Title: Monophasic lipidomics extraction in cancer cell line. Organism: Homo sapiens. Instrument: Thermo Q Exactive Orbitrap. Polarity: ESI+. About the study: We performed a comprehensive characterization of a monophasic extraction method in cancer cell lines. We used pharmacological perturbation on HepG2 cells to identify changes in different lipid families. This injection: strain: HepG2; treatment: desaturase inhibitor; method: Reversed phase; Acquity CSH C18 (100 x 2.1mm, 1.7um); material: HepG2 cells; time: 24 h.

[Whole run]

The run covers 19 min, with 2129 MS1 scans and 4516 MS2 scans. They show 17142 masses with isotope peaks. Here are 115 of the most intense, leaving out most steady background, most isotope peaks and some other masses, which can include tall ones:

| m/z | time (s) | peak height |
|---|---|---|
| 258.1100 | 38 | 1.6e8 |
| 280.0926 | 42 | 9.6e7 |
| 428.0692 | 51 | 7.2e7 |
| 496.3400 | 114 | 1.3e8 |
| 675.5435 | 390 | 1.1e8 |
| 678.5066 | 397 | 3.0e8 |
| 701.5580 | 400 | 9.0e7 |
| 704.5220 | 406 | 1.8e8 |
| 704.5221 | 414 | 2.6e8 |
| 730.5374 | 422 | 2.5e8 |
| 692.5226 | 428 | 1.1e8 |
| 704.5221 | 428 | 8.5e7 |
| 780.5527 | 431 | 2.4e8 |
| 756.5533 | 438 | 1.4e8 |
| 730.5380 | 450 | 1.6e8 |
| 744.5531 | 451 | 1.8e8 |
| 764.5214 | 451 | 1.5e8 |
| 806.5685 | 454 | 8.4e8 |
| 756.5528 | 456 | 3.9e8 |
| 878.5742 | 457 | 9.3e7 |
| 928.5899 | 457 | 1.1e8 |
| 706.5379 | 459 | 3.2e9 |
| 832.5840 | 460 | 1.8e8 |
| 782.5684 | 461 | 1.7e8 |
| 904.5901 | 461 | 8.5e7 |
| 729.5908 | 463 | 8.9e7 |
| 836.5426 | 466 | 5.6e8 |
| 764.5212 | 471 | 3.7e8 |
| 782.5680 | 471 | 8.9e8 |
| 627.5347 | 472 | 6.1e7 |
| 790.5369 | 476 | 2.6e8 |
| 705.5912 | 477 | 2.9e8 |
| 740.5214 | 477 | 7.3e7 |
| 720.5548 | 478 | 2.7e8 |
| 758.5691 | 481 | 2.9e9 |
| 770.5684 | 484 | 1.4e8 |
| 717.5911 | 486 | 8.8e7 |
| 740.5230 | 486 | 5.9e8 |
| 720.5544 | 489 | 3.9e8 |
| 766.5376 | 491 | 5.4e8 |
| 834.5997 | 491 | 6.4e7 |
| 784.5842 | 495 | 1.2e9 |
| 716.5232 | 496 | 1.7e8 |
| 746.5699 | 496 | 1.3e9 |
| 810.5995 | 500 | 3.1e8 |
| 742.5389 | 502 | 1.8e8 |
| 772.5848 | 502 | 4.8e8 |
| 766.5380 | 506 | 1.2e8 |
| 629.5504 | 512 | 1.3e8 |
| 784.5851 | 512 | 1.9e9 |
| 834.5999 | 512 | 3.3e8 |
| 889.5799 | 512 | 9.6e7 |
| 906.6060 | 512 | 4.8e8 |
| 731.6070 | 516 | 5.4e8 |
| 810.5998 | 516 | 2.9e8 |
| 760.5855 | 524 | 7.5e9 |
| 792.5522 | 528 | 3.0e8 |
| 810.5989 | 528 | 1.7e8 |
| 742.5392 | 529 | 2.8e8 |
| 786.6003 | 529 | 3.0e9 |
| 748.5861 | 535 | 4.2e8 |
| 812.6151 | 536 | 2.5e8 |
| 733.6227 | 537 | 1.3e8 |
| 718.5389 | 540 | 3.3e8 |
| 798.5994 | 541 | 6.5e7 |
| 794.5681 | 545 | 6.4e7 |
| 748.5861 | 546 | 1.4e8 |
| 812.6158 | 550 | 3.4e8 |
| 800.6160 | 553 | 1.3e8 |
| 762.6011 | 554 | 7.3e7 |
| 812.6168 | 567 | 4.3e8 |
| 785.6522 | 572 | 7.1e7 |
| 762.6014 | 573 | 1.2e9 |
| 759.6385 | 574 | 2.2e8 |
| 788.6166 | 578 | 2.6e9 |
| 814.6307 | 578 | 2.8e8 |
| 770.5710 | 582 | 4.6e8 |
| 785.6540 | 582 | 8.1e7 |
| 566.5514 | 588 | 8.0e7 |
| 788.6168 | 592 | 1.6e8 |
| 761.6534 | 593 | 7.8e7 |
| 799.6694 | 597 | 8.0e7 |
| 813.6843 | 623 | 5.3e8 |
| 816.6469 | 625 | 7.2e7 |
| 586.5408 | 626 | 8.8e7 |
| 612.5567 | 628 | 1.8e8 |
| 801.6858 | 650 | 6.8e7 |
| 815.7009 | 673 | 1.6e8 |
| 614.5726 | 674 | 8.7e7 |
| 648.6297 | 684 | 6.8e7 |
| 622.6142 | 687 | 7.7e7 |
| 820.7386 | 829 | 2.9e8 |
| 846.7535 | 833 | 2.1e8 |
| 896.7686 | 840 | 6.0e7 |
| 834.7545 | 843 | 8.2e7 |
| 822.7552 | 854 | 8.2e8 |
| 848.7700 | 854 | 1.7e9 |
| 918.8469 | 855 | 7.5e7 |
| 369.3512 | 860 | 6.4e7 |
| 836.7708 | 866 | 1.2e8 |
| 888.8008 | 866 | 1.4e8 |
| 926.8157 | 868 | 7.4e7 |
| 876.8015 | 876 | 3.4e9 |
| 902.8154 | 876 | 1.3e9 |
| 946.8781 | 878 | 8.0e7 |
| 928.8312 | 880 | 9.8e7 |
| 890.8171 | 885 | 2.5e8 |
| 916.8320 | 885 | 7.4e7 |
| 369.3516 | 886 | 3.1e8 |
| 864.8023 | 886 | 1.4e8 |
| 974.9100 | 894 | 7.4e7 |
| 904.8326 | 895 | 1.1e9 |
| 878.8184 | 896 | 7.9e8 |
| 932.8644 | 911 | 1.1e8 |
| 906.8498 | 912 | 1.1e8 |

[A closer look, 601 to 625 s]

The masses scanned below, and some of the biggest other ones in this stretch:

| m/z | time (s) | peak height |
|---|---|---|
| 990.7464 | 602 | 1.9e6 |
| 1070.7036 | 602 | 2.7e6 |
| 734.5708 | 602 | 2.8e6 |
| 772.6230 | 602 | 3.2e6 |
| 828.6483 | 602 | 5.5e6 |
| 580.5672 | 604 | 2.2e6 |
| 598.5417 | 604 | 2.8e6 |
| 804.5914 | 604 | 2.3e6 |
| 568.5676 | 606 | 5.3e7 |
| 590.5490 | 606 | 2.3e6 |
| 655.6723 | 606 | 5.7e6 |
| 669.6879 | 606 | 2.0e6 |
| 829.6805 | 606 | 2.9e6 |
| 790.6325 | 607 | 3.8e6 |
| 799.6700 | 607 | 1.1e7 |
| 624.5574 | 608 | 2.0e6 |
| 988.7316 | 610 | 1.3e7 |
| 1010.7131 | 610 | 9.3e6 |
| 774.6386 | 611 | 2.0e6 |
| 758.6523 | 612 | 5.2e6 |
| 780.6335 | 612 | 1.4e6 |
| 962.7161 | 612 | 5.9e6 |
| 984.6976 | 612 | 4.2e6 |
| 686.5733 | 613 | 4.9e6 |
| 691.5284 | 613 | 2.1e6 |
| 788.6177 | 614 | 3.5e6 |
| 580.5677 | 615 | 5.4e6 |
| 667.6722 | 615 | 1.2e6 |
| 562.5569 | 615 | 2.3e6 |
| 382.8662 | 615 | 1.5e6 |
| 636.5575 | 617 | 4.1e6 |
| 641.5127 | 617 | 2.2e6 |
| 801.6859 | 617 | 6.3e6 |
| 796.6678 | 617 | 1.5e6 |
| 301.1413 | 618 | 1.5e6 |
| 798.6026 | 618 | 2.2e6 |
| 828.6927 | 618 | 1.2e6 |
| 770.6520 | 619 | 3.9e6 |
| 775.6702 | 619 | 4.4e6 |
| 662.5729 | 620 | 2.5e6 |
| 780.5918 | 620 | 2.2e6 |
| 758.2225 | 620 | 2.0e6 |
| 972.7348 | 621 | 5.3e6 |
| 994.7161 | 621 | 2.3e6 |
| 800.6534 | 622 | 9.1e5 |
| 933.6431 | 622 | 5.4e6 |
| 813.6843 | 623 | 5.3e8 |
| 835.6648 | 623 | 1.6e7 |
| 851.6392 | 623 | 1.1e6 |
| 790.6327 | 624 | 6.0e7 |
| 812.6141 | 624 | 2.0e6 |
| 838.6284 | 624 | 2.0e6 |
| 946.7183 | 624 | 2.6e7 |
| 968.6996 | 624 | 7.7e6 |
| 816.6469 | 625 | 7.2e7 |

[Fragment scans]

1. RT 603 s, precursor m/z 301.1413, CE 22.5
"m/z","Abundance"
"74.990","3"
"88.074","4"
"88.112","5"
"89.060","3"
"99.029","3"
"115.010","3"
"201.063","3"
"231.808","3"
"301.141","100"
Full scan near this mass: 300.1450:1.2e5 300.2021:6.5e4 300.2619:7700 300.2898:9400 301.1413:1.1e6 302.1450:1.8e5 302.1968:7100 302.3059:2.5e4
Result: Best ion formula, uncertain: C16H22NaO4+. This scan alone may not settle the call.

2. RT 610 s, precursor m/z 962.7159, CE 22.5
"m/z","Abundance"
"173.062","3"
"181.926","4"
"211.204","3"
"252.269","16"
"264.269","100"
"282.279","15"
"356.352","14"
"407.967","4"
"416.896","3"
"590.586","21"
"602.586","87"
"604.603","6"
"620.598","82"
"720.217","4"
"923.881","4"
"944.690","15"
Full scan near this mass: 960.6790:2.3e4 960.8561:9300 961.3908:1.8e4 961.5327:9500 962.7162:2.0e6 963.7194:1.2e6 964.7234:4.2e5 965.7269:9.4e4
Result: Likely the lipid Hex2Cer 40:1;O3 (C52H99NO14, [M+H]+).
Peaks: 252.269 = C17H34N+; 264.269 = C18H34N+; 282.279 = C18H36NO+; 356.352 = C22H46NO2+; 590.586 = C39H76NO2+; 602.586 = C40H76NO2+; 604.603 = C40H78NO2+; 620.598 = C40H78NO3+

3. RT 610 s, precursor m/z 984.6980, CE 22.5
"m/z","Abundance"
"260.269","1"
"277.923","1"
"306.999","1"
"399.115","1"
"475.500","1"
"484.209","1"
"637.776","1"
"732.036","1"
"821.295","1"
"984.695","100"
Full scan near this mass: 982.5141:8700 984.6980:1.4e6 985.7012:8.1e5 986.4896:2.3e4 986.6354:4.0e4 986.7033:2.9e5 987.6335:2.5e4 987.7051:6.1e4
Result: Appears at about the same time as scan 2, and the two masses fit one molecule, C52H99NO14, as [M+H]+ there and [M+Na]+ here. So this ion is probably C52H99NNaO14+.

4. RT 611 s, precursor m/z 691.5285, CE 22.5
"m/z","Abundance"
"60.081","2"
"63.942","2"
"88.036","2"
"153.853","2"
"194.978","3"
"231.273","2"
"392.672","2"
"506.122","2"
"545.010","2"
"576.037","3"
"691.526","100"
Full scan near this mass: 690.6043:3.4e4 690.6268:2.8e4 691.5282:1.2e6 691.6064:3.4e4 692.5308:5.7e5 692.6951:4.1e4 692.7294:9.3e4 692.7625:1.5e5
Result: Ion formula C43H72NaO5+; adduct and structure open. Another ion of the same compound would help confirm this.

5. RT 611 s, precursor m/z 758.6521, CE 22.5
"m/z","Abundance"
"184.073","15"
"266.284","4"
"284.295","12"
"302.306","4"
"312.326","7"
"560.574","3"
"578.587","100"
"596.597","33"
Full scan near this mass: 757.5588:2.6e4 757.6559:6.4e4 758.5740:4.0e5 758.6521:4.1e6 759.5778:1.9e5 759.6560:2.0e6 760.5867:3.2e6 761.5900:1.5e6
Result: Likely the lipid HexCer 38:0;O2 (C44H87NO8, [M+H]+).
Peaks: 266.284 = C18H36N+; 284.295 = C18H38NO+; 302.306 = C18H40NO2+; 312.326 = C20H42NO+; 578.587 = C38H76NO2+ (C6H12O6 lost); 596.597 = C38H78NO3+ (C6H10O5 lost)

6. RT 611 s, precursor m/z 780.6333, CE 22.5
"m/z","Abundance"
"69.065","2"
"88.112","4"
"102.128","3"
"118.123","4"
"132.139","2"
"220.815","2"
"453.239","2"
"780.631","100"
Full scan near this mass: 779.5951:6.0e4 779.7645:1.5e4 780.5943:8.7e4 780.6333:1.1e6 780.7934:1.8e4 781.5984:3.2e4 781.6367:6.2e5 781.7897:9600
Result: Elutes with scan 5, and together they fit one molecule, C44H87NO8, as [M+H]+ there and [M+Na]+ here. Likely the lipid HexCer 38:0;O2 (C44H87NO8, [M+Na]+). Another ion of the same compound would help confirm this.
Peaks: 88.112 = C5H14N+; 102.128 = C6H16N+; 118.123 = C6H16NO+; 132.139 = C7H18NO+; 780.631 = C44H87NNaO8+ precursor

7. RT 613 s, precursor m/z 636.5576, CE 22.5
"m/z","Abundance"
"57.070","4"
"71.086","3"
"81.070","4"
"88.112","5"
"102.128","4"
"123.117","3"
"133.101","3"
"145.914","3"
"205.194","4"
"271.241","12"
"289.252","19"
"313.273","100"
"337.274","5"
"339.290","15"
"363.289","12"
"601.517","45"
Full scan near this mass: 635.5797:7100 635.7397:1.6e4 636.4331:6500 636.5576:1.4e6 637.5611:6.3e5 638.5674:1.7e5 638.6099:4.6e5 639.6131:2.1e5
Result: Fragments are those of a diacylglycerol. Mass fits DG 36:3, C39H70O5, as [M+NH4]+.
Peaks: 81.070 = C6H9+; 88.112 = C5H14N+; 102.128 = C6H16N+; 205.194 = C15H25+; 271.241 = C20H31+; 289.252 = C20H33O+; 313.273 = C19H37O3+; 337.274 = C21H37O3+; 339.290 = C21H39O3+; 363.289 = C23H39O3+; 601.517 = C39H69O4+ (H2O + NH3 lost)

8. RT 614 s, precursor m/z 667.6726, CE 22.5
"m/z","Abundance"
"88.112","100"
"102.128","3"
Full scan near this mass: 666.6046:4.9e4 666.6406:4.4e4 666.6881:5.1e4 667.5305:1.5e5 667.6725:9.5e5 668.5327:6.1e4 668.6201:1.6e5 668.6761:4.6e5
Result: Fragments with one fitting formula: 88.112 C5H14N+. Candidate ion formulas, none certain: C42H87N2O3+, score 0.62. The first would be C42H86N2O3 as [M+H]+.

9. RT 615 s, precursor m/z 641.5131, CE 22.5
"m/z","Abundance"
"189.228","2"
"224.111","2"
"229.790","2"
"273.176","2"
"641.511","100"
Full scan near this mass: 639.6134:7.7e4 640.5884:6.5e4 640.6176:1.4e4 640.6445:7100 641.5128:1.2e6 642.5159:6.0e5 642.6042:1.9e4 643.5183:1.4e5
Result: Comes out with scan 7, and the two masses fit one molecule, C39H70O5, as [M+NH4]+ there and [M+Na]+ here. So this ion is probably C39H70NaO5+.

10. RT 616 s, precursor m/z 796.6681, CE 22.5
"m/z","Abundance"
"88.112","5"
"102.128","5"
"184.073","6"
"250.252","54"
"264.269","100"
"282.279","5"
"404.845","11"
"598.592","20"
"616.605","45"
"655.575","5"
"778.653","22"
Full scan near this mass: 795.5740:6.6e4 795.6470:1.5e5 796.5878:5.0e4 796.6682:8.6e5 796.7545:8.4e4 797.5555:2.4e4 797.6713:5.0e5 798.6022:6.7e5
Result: [M+H]+ of HexCer 41:2;O2, C47H89NO8 (rule-based lipid annotation).
Peaks: 88.112 = C5H14N+; 102.128 = C6H16N+; 250.252 = C17H32N+; 264.269 = C18H34N+; 282.279 = C18H36NO+; 598.592 = C41H76NO+ (C6H14O7 lost); 616.605 = C41H78NO2+ (C6H12O6 lost); 778.653 = C47H88NO7+ (H2O lost)

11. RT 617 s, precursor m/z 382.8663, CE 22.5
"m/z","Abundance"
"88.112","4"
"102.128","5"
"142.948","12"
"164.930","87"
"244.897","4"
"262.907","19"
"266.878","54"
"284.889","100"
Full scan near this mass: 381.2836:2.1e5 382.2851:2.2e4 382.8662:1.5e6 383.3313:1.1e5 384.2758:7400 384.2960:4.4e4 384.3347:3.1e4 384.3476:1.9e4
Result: Reads as inorganic or metal-containing ion.

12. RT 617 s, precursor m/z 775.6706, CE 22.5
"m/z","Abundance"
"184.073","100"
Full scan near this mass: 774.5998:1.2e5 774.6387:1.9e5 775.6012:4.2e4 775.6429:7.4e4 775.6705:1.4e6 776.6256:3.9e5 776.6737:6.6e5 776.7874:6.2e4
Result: SM 39:0;O2, C44H91N2O6P, [M+H]+; sphingomyelin by its class-specific fragments.
Peaks: 184.073 = C5H15NO4P+

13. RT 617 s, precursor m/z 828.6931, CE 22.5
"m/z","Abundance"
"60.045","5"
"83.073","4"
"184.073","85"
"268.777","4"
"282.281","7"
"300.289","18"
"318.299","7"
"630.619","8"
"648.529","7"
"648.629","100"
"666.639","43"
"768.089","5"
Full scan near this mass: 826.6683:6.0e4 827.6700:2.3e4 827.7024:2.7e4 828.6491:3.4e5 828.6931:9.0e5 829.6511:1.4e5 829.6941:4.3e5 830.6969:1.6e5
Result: Precursor loses C6H10O5 to 666.639, C6H12O6 to 648.629.

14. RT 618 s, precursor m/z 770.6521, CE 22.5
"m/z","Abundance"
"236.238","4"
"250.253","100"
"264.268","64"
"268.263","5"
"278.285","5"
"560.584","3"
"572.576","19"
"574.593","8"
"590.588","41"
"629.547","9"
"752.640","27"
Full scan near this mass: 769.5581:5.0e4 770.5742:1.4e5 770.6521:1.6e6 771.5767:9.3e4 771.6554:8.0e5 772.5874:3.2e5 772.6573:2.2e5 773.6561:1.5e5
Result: Lipid: HexCer 39:1;O2 (C45H87NO8, [M+H]+).
Peaks: 236.238 = C16H30N+; 250.253 = C17H32N+; 264.268 = C18H34N+; 268.263 = C17H34NO+; 278.285 = C19H36N+; 572.576 = C39H74NO+ (C6H14O7 lost); 574.593 = C39H76NO+ (C6H12O7 lost); 590.588 = C39H76NO2+ (C6H12O6 lost); 752.640 = C45H86NO7+ (H2O lost)

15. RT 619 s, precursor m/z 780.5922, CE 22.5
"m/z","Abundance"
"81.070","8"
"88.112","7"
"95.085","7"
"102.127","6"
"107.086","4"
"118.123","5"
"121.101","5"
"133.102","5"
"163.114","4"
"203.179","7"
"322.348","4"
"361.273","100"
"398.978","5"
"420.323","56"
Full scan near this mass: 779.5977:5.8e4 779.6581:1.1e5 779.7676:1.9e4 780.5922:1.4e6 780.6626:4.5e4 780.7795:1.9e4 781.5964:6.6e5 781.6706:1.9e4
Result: Ion formula C45H83NO7P+; adduct and structure open. Likely class: Glycerophospholipids.
Peaks: 81.070 = C6H9+; 88.112 = C5H14N+; 95.085 = C7H11+; 102.127 = C6H16N+; 107.086 = C8H11+; 118.123 = C6H16NO+; 121.101 = C9H13+; 133.102 = C10H13+; 203.179 = C15H23+; 322.348 = C22H44N+; 361.273 = C23H37O3+; 420.323 = C22H47NO4P+

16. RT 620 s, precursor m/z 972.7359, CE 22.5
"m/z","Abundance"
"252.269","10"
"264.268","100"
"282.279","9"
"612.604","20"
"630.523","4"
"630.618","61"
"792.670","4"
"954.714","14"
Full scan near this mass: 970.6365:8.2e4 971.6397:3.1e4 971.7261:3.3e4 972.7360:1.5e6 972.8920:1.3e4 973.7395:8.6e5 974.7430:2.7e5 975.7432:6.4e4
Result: C54H102NO13+; most likely C54H101NO13 as [M+H]+. No structure assigned. Likely class: Sphingolipids.
Peaks: 252.269 = C17H34N+; 264.268 = C18H34N+; 282.279 = C18H36NO+; 630.618 = C42H80NO2+

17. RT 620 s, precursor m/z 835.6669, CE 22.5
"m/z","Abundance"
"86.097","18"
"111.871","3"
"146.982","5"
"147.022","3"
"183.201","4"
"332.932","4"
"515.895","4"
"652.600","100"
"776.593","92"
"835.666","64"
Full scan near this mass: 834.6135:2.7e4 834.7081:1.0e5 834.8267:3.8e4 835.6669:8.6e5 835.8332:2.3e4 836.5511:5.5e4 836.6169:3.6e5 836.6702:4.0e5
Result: [M+Na]+ of SM 42:2;O2, C47H93N2O6P.
Peaks: 86.097 = C5H12N+; 146.982 = C2H5NaO4P+; 776.593 = C44H84NNaO6P+ (C3H9N lost); 835.666 = C47H93N2NaO6P+ precursor

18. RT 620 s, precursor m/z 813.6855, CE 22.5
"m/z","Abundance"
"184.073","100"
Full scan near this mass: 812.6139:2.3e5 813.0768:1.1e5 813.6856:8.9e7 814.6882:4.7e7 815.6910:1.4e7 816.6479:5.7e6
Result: Appears at about the same time as scan 17, and together they fit one molecule, C47H93N2O6P, as [M+Na]+ there and [M+H]+ here. [M+H]+ of SM 42:2;O2, C47H93N2O6P.
Peaks: 184.073 = C5H15NO4P+

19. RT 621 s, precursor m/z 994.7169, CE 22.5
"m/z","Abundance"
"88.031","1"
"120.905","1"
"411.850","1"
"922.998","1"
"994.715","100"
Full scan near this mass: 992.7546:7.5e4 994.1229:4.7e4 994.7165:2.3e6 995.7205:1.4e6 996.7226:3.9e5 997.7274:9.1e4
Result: Elutes with scan 16, and the two masses fit one molecule, C54H101NO13, as [M+H]+ there and [M+Na]+ here. The ion is then C54H101NNaO13+.

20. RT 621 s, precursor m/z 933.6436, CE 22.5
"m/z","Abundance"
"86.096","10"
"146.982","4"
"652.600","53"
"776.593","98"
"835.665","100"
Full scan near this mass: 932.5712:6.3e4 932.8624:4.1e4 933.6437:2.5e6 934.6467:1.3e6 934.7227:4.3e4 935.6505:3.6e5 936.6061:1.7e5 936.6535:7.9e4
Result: Precursor loses H3PO4 to 835.665. Fragments with one fitting formula: 86.096 C5H12N+.

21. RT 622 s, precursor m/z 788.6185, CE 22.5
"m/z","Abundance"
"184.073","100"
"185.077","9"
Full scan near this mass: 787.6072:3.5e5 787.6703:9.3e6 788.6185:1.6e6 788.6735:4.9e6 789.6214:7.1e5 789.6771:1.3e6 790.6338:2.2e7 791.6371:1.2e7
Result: C44H87NO8P+; most likely C44H86NO8P as [M+H]+. No structure assigned. Likely class: Glycerophospholipids.
Peaks: 184.073 = C5H15NO4P+

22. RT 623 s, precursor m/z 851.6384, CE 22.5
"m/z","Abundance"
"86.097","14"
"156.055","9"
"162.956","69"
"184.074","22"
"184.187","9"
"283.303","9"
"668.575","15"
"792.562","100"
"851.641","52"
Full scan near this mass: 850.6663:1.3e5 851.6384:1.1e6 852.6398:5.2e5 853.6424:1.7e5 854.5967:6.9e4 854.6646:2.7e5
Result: Appears at about the same time as scan 17, and the two masses fit one molecule, C47H93N2O6P, as [M+Na]+ there and [M+K]+ here. Tentatively the lipid SM 42:2;O2 (C47H93N2O6P, [M+K]+). Another ion of the same compound would help confirm this.
Peaks: 86.097 = C5H12N+; 162.956 = C2H5KO4P+; 792.562 = C44H84KNO6P+ (C3H9N lost); 851.641 = C47H93KN2O6P+ precursor

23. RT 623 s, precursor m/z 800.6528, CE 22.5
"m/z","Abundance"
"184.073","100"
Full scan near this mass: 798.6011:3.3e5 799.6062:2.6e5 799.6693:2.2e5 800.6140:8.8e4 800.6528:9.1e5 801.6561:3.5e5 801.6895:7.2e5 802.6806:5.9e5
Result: ether phosphatidylcholine; PC O-38:2; C46H90NO7P; [M+H]+. Sum composition; the individual chains are not resolved.
Peaks: 184.073 = C5H15NO4P+

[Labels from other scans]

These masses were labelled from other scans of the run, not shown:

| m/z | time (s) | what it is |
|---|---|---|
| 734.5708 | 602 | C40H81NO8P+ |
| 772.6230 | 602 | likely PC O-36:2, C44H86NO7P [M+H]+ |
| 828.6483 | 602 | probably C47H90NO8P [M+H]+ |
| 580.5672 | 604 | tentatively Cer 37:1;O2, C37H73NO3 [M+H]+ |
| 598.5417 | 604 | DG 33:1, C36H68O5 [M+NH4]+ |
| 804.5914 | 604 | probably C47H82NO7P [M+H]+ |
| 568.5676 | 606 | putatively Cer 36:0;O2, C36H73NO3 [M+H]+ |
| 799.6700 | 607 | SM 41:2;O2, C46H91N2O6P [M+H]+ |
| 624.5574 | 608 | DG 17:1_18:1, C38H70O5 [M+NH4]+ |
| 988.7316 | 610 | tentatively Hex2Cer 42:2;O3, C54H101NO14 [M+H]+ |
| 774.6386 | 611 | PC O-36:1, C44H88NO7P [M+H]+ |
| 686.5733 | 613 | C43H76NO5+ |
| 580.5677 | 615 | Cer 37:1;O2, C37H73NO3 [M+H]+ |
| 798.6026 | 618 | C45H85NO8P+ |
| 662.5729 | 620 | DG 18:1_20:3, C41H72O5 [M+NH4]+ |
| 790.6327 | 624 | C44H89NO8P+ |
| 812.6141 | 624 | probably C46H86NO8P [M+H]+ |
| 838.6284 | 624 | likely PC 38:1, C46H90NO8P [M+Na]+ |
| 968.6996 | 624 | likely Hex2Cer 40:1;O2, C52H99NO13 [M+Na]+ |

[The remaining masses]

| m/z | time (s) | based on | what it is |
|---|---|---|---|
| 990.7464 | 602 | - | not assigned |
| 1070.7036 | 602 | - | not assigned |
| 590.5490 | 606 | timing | probably [M+Na]+ of the molecule that gives 568.5676 (putatively Cer 36:0;O2) |
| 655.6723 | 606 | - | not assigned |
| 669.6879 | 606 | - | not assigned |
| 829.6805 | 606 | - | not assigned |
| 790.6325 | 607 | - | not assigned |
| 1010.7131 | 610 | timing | probably [M+Na]+ of the molecule that gives 988.7316 (tentatively Hex2Cer 42:2;O3) |
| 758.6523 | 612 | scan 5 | likely HexCer 38:0;O2, C44H87NO8 [M+H]+ |
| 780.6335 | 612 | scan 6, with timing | probably [M+Na]+ of the molecule that gives 758.6523 (likely HexCer 38:0;O2) |
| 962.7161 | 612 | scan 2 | likely Hex2Cer 40:1;O3, C52H99NO14 [M+H]+ |
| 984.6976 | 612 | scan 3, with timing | probably [M+Na]+ of the molecule that gives 962.7161 (likely Hex2Cer 40:1;O3) |
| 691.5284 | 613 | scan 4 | probably C43H72NaO5+ |
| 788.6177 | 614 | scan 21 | probably C44H86NO8P [M+H]+ |
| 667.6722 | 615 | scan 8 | not assigned |
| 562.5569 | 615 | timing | probably [M+H-H2O]+ of the molecule that gives 580.5677 (Cer 37:1;O2) |
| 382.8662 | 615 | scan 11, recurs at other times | probably an inorganic or metal-containing ion (perhaps background, or a peak's tail) |
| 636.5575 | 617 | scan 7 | DG 36:3, C39H70O5 [M+NH4]+ |
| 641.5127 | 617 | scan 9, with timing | probably [M+Na]+ of the molecule that gives 636.5575 (DG 36:3) |
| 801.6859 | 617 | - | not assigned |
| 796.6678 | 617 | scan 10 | HexCer 41:2;O2, C47H89NO8 [M+H]+ |
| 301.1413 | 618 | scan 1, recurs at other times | tentatively C16H22NaO4+ (perhaps background, or a peak's tail) |
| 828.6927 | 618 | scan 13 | not assigned |
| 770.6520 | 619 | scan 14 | HexCer 39:1;O2, C45H87NO8 [M+H]+ |
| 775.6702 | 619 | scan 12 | SM 39:0;O2, C44H91N2O6P [M+H]+ |
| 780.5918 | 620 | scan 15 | C45H83NO7P+ |
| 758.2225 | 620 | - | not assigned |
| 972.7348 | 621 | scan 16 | probably C54H101NO13 [M+H]+ |
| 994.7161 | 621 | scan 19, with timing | probably [M+Na]+ of the molecule that gives 972.7348 (C54H101NO13) |
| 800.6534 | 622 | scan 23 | PC O-38:2, C46H90NO7P [M+H]+ |
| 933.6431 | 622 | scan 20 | not assigned |
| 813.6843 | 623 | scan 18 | SM 42:2;O2, C47H93N2O6P [M+H]+ |
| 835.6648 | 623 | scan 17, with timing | probably [M+Na]+ of the molecule that gives 813.6843 (SM 42:2;O2) |
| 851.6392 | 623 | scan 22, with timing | probably [M+K]+ of the molecule that gives 813.6843 (SM 42:2;O2) |
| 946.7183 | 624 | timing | probably [M+H]+ of the molecule that gives 968.6996 (likely Hex2Cer 40:1;O2) |
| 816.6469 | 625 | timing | probably [M+H]+ of the molecule that gives 838.6284 (likely PC 38:1) |

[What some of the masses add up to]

- At 606 s, 2 masses probably come from one molecule, putatively Cer 36:0;O2 (C36H73NO3): 568.5676 [M+H]+ and 590.5490 [M+Na]+.
- At 610 s, 2 masses probably come from one molecule, tentatively Hex2Cer 42:2;O3 (C54H101NO14): 988.7316 [M+H]+ and 1010.7131 [M+Na]+.
- At 612 s, 2 masses probably come from one molecule, likely Hex2Cer 40:1;O3 (C52H99NO14): 962.7161 [M+H]+ and 984.6976 [M+Na]+.
- At 612 s, 2 masses probably come from one molecule, likely HexCer 38:0;O2 (C44H87NO8): 758.6523 [M+H]+ and 780.6335 [M+Na]+.
- At 615 s, 2 masses probably come from one molecule, Cer 37:1;O2 (C37H73NO3): 580.5677 [M+H]+ and 562.5569 [M+H-H2O]+.
- At 617 s, 2 masses probably come from one molecule, DG 36:3 (C39H70O5): 636.5575 [M+NH4]+ and 641.5127 [M+Na]+.
- At 621 s, 2 masses probably come from one molecule, C54H101NO13: 972.7348 [M+H]+ and 994.7161 [M+Na]+.
- At 623 s, 3 masses probably come from one molecule, SM 42:2;O2 (C47H93N2O6P): 813.6843 [M+H]+, 835.6648 [M+Na]+ and 851.6392 [M+K]+.
- At 624 s, 2 masses probably come from one molecule, likely Hex2Cer 40:1;O2 (C52H99NO13): 968.6996 [M+Na]+ and 946.7183 [M+H]+.
- At 624 s, 2 masses probably come from one molecule, likely PC 38:1 (C46H90NO8P): 838.6284 [M+Na]+ and 816.6469 [M+H]+.